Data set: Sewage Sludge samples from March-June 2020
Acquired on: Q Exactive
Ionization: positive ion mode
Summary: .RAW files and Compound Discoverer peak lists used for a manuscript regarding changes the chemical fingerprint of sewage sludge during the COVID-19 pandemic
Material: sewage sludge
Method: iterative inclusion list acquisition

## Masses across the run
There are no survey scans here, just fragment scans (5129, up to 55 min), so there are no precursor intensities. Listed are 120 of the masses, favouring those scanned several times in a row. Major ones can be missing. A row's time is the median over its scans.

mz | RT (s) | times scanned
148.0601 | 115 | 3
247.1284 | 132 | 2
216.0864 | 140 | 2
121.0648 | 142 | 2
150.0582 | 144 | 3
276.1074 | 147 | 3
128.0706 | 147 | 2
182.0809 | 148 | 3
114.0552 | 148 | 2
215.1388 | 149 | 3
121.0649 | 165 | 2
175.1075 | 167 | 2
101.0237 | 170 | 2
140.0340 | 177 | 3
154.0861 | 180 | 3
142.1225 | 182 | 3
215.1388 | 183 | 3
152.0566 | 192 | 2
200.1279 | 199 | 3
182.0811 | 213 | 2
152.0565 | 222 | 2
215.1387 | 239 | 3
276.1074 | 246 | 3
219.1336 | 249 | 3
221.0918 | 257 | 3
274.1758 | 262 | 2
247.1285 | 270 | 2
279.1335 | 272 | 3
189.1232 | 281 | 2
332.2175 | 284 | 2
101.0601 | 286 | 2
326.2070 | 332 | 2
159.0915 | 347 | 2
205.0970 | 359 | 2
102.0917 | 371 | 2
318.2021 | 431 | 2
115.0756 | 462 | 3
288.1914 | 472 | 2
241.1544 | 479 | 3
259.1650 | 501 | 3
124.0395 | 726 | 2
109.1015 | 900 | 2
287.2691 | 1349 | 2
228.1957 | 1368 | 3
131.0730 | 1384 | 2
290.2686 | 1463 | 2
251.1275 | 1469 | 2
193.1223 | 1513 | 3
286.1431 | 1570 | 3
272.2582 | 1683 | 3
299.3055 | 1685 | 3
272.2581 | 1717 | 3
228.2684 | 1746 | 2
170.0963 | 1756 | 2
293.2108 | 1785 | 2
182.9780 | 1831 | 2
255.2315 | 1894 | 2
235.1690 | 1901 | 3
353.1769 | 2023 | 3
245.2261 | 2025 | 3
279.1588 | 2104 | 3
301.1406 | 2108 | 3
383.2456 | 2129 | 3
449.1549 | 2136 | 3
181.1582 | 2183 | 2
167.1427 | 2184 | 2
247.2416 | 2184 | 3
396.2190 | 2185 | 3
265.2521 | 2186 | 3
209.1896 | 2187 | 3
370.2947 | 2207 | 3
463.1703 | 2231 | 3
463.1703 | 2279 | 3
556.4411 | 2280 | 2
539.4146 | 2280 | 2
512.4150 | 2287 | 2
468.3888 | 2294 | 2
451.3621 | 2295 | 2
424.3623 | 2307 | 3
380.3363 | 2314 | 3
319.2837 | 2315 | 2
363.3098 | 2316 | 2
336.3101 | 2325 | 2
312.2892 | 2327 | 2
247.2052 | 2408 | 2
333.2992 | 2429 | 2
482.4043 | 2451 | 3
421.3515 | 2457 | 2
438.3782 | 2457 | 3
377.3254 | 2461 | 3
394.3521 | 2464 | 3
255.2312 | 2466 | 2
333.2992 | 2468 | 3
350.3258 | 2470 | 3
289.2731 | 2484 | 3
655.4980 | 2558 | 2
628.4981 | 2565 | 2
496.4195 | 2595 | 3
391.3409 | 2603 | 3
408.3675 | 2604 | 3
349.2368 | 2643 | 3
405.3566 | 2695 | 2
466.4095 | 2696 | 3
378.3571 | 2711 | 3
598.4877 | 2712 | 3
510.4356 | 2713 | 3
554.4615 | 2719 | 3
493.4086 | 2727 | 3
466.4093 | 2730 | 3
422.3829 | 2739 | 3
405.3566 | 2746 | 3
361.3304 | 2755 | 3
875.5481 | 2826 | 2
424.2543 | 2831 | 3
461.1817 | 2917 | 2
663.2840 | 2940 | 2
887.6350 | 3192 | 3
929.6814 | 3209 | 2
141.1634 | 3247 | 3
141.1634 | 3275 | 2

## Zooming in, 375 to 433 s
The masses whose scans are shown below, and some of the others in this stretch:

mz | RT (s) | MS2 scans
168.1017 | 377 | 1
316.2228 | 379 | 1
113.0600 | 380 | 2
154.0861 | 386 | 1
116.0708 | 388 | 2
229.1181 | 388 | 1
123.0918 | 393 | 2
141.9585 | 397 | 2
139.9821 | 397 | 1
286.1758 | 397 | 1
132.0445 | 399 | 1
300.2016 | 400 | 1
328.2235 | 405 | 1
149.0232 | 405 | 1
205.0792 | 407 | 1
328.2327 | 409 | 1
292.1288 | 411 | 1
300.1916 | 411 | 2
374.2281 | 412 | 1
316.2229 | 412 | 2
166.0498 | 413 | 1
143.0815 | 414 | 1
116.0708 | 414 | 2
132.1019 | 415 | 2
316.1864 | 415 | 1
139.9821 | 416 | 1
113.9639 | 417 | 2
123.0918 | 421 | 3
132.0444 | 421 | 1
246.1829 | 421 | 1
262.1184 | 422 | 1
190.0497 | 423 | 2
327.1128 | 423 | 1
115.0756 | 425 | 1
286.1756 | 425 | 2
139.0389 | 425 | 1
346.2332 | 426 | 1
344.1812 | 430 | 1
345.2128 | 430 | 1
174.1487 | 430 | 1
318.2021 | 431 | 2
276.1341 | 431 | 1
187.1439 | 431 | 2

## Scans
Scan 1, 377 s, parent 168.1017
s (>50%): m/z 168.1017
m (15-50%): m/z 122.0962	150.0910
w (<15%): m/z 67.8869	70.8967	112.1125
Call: Likely formula C9H13NO2 ([M+H]+, ion C9H14NO2+). (p = 0.91).
Chance of each structure for C9H13NO2 [M+H]+: 5-hydroxy-1-methyl-3,3a,4,5-tetrahydro-2H-indol-6-one, CN1CCC2CC(O)C(=O)C=C21 0.07; CC1=CC(C2CCCN2)OC1=O 0.05; 3,5-Dihydroxy-5-vinyl-2-cyclopenten-1-on, C=CC1(O)CC(=O)C=C1N(C)C 0.04; not listed 0.84
Peaks: m/z 112.1125 C7H14N+ (loss of C2O2); m/z 122.0962 C8H12N+ (loss of CH2O2); m/z 150.0910 C9H12NO+ (loss of H2O); m/z 168.1017 precursor

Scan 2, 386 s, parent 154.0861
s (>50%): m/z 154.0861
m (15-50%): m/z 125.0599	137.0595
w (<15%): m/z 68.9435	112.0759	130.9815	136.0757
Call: Composition C8H12NO2+; not identified further. (p = 0.98).
Peaks: m/z 112.0759 C6H10NO+ (loss of C2H2O); m/z 125.0599 C7H9O2+ (loss of CH3N); m/z 136.0757 C8H10NO+ (loss of H2O); m/z 137.0595 C8H9O2+ (loss of NH3); m/z 154.0861 precursor

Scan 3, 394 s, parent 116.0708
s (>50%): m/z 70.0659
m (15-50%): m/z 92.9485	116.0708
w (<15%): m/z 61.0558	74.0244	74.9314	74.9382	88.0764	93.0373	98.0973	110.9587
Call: Composition C5H10NO2+; not identified further. (p = 0.99). Likely class: Carboxylic acids and derivatives. May be an in-source fragment.
Peaks: m/z 70.0659 C4H8N+ (loss of CH2O2); m/z 74.0244 C2H4NO2+ (loss of C3H6); m/z 88.0764 C4H10NO+ (loss of CO); m/z 116.0708 precursor

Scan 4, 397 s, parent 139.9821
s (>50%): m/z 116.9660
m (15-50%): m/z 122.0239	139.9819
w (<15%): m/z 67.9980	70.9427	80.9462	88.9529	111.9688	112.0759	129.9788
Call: Likely inorganic or metal-containing ion. (p = 0.65)

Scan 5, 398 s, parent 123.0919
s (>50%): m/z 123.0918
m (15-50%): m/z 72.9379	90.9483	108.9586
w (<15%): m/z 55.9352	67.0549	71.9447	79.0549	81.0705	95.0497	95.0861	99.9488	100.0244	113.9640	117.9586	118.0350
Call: Best ion formula, uncertain: C7H11N2+. This spectrum alone may not be enough to confirm it. Some main peaks are unassigned, so the spectrum may be mixed.

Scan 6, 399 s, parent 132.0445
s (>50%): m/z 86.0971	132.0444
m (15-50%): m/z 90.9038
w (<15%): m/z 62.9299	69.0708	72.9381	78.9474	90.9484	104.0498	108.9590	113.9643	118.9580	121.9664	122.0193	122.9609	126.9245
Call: Mass differences fit CO to 104.0498. Low-mass fragments fit 104.0498 C7H6N+.

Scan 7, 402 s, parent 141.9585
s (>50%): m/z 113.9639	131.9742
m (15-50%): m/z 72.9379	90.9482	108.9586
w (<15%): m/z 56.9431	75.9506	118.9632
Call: Likely inorganic or metal-containing ion. (p = 0.80)

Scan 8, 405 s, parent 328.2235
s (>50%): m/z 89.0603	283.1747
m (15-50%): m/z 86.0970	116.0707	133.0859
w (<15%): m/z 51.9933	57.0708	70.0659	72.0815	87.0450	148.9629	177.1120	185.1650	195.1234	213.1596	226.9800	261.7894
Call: Best ion formula, uncertain: C16H30N3O4+. (p = 0.70).
Chance of each structure for C16H29N3O4 [M+H]+: Leu-Val-Pro, CC(C)CC(N)C(=O)NC(C(=O)N1CCCC1C(=O)O)C(C)C 0.06; Ile-Val-Pro, CCC(C)C(N)C(=O)NC(C(=O)N1CCCC1C(=O)O)C(C)C 0.05; not listed 0.89
Peaks: m/z 57.0708 C4H9+; m/z 70.0659 C4H8N+; m/z 72.0815 C4H10N+; m/z 86.0970 C5H12N+; m/z 116.0707 C5H10NO2+; m/z 185.1650 C10H21N2O+; m/z 213.1596 C11H21N2O2+

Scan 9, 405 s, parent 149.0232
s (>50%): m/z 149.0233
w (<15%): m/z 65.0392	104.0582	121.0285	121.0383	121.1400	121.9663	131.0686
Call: Composition C8H5O3+; not identified further.

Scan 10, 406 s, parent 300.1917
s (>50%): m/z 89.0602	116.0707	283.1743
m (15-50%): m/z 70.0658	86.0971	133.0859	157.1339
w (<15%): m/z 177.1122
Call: Best ion formula, uncertain: C14H26N3O4+. (p = 0.70).
Peaks: m/z 70.0658 C4H8N+; m/z 86.0971 C5H12N+; m/z 116.0707 C5H10NO2+; m/z 157.1339 C8H17N2O+

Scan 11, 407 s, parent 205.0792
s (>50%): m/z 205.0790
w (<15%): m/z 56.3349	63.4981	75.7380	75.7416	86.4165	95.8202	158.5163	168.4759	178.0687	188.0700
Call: Best ion formula, uncertain: C11H13N2S+. This scan alone may not settle the call.

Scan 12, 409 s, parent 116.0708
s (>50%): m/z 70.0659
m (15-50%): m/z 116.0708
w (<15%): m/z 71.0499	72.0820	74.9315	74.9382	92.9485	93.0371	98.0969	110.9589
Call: Composition C5H10NO2+; not identified further. May be an in-source fragment. (p = 0.99).
Peaks: m/z 70.0659 C4H8N+ (loss of CH2O2); m/z 116.0708 precursor

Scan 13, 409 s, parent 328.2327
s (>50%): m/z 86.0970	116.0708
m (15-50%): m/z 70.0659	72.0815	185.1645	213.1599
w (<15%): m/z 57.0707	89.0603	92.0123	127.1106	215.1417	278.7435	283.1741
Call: Best ion formula, uncertain: C14H34NO7+. (p = 0.84). Likely class: Organooxygen compounds. This scan alone may not settle the call.
Peaks: m/z 57.0707 C4H9+; m/z 89.0603 C4H9O2+

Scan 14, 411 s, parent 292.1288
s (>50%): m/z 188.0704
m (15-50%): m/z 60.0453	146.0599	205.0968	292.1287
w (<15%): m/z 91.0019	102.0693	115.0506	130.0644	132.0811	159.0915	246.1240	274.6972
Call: Likely NC(CO)C(=O)NC(Cc1c[nH]c2ccccc12)C(=O)O or a close isomer (C14H17N3O4, [M+H]+). (p = 0.73). Likely class: Carboxylic acids and derivatives.
Peaks: m/z 60.0453 C2H6NO+; m/z 91.0019 C2H3O4+; m/z 115.0506 C4H7N2O2+; m/z 132.0811 C9H10N+; m/z 146.0599 C9H8NO+; m/z 159.0915 C10H11N2+; m/z 188.0704 C11H10NO2+; m/z 205.0968 C11H13N2O2+ (loss of C3H5NO2); m/z 246.1240 C13H16N3O2+ (loss of CH2O2); m/z 292.1287 precursor

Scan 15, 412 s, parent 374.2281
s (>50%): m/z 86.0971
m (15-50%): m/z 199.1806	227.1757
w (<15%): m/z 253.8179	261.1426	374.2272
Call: Likely formula C17H31N3O6 ([M+H]+, ion C17H32N3O6+). (p = 0.99).
Chance of each structure for C17H31N3O6 [M+H]+: Ile-Ile-Glu, CCC(C)C(N)C(=O)NC(C(=O)NC(CCC(=O)O)C(=O)O)C(C)CC 0.06; Leu-Leu-Glu, CC(C)CC(N)C(=O)NC(CC(C)C)C(=O)NC(CCC(=O)O)C(=O)O 0.06; Ile-Leu-Glu, CCC(C)C(N)C(=O)NC(CC(C)C)C(=O)NC(CCC(=O)O)C(=O)O 0.05; not listed 0.83
Peaks: m/z 86.0971 C5H12N+; m/z 199.1806 C11H23N2O+; m/z 227.1757 C12H23N2O2+; m/z 374.2272 precursor

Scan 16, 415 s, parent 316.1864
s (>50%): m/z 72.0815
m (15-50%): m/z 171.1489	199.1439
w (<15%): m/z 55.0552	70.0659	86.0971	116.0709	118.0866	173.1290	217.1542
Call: Likely formula C14H25N3O5 ([M+H]+, ion C14H26N3O5+). (p = 0.95).
Peaks: m/z 55.0552 C4H7+; m/z 72.0815 C4H10N+; m/z 171.1489 C9H19N2O+; m/z 199.1439 C10H19N2O2+

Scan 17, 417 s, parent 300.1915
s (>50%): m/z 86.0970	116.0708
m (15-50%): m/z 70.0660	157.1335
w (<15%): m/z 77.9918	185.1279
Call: Likely formula C14H25N3O4 ([M+H]+, ion C14H26N3O4+). (p = 1.00). Likely class: Carboxylic acids and derivatives.
Chance of each structure for C14H25N3O4 [M+H]+: Ala-Ile-Pro, CCC(C)C(NC(=O)C(C)N)C(=O)N1CCCC1C(=O)O 0.11; Ala-Leu-Pro, CC(C)CC(NC(=O)C(C)N)C(=O)N1CCCC1C(=O)O 0.09; not listed 0.80
Peaks: m/z 70.0660 C4H8N+; m/z 86.0970 C5H12N+; m/z 116.0708 C5H10NO2+; m/z 157.1335 C8H17N2O+

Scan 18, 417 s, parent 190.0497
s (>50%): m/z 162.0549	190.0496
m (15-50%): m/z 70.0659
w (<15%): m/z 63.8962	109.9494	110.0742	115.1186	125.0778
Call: [M+H]+ of C10H7NO3; best candidate, uncertain: Kynurenic acid, O=C(O)c1cc(=O)c2ccccc2[nH]1. (p = 0.55).
Chance of each structure for C10H7NO3 [M+H]+: Kynurenic acid, O=C(O)c1cc(=O)c2ccccc2[nH]1 0.55; (8-hydroxyquinolin-2-yl) formate, O=COc1ccc2cccc(O)c2n1 0.07; 8-hydroxy-2-quinolinecarboxylic acid, O=C(O)c1ccc2cccc(O)c2n1 0.04; not listed 0.34
Peaks: m/z 162.0549 C9H8NO2+ (loss of CO); m/z 190.0496 precursor

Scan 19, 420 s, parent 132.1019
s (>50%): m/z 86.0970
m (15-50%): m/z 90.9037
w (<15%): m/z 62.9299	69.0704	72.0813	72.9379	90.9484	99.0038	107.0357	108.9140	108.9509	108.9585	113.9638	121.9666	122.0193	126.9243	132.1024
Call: [M+H]+ of C6H13NO2; a weak lead is Leucine, CC(C)CC(N)C(=O)O or something close to it. (p = 0.56). Likely class: Carboxylic acids and derivatives.
Peaks: m/z 69.0704 C5H9+ (loss of CH5NO2); m/z 86.0970 C5H12N+ (loss of CH2O2); m/z 132.1024 precursor

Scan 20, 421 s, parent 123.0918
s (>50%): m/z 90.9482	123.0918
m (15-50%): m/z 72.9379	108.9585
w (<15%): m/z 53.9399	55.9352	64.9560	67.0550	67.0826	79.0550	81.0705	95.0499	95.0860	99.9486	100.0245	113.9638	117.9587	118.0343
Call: Best ion formula, uncertain: C7H11N2+. This spectrum alone may not be enough to confirm it. Some main peaks are unassigned, so the spectrum may be mixed.

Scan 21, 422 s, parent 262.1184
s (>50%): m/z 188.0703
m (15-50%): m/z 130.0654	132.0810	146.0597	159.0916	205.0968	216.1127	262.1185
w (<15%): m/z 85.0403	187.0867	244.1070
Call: [M+H]+ of C13H15N3O3; a weak lead is Glycyl-tryptophan, NCC(=O)NC(Cc1c[nH]c2ccccc12)C(=O)O or something close to it. (p = 0.68). Likely class: Carboxylic acids and derivatives.
Peaks: m/z 85.0403 C3H5N2O+; m/z 130.0654 C9H8N+; m/z 132.0810 C9H10N+; m/z 146.0597 C9H8NO+; m/z 159.0916 C10H11N2+; m/z 187.0867 C11H11N2O+ (loss of C2H5NO2); m/z 188.0703 C11H10NO2+ (loss of C2H6N2O); m/z 205.0968 C11H13N2O2+ (loss of C2H3NO); m/z 262.1185 precursor

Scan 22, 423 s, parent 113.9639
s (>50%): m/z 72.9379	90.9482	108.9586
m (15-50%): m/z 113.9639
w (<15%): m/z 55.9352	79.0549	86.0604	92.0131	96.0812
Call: Likely iron adduct ion: FeC2H4NO+. (p = 0.97)

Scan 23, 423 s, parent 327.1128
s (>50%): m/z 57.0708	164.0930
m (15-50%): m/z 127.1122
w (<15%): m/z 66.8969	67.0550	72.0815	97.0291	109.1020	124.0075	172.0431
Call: Low-mass fragments fit 127.1122 C8H15O+, 109.1020 C8H13+, 97.0291 C5H5O2+, 72.0815 C4H10N+.

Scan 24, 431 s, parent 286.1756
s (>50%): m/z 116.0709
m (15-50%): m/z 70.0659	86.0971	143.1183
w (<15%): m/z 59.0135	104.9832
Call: Likely formula C13H23N3O4 ([M+H]+, ion C13H24N3O4+). (p = 0.97). Likely class: Carboxylic acids and derivatives.
Chance of each structure for C13H23N3O4 [M+H]+: Ala-Val-Pro, CC(N)C(=O)NC(C(=O)N1CCCC1C(=O)O)C(C)C 0.51; Val-Ala-Pro, CC(NC(=O)C(N)C(C)C)C(=O)N1CCCC1C(=O)O 0.04; CC(C)CC(N)C(=O)NCC(=O)N1CCCC1C(=O)O 0.04; not listed 0.41
Peaks: m/z 59.0135 C2H3O2+; m/z 70.0659 C4H8N+; m/z 86.0971 C5H12N+; m/z 116.0709 C5H10NO2+; m/z 143.1183 C7H15N2O+

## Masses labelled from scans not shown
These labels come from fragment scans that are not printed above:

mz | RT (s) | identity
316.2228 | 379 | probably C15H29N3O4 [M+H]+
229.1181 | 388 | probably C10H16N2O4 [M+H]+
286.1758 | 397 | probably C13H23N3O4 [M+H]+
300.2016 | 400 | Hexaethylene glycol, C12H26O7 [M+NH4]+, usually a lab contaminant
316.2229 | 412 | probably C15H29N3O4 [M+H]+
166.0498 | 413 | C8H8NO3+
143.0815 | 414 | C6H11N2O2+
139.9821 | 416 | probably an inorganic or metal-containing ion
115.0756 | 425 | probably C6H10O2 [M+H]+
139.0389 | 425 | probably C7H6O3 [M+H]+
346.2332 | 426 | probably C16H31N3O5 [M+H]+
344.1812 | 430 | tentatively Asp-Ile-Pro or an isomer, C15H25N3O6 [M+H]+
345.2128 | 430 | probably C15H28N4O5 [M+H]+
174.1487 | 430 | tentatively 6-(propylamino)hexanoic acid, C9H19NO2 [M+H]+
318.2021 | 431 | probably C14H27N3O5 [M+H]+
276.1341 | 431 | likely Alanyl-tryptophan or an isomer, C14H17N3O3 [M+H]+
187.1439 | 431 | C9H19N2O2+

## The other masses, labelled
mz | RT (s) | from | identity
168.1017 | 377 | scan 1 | probably C9H13NO2 [M+H]+
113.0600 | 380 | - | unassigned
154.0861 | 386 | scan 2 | C8H12NO2+
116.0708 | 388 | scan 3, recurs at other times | C5H10NO2+ (perhaps background, or a peak's tail)
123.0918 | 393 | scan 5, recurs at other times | tentatively C7H11N2+ (the spectrum may be mixed) (perhaps background, or a peak's tail)
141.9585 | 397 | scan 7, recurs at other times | probably an inorganic or metal-containing ion (perhaps background, or a peak's tail)
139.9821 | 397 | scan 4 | probably an inorganic or metal-containing ion
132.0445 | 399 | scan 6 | unassigned
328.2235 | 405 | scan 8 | tentatively C16H30N3O4+
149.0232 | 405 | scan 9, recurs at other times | probably C8H5O3+ (perhaps background, or a peak's tail)
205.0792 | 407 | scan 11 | tentatively C11H13N2S+
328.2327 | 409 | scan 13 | tentatively C14H34NO7+
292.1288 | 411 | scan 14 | likely NC(CO)C(=O)NC(Cc1c[nH]c2ccccc12)C(=O)O or an isomer, C14H17N3O4 [M+H]+
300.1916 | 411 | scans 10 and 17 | probably C14H25N3O4 [M+H]+
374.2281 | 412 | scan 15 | probably C17H31N3O6 [M+H]+
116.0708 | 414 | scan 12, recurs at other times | C5H10NO2+ (perhaps background, or a peak's tail)
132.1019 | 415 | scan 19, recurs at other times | tentatively Leucine or an isomer, C6H13NO2 [M+H]+ (perhaps background, or a peak's tail)
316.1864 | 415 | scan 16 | probably C14H25N3O5 [M+H]+
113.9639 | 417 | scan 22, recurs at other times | probably an iron adduct ion (perhaps background, or a peak's tail)
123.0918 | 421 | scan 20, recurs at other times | tentatively C7H11N2+ (the spectrum may be mixed) (perhaps background, or a peak's tail)
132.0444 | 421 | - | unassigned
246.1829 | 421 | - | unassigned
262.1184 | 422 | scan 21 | tentatively Glycyl-tryptophan or an isomer, C13H15N3O3 [M+H]+
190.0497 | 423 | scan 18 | tentatively Kynurenic acid, C10H7NO3 [M+H]+
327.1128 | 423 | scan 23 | unassigned
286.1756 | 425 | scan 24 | probably C13H23N3O4 [M+H]+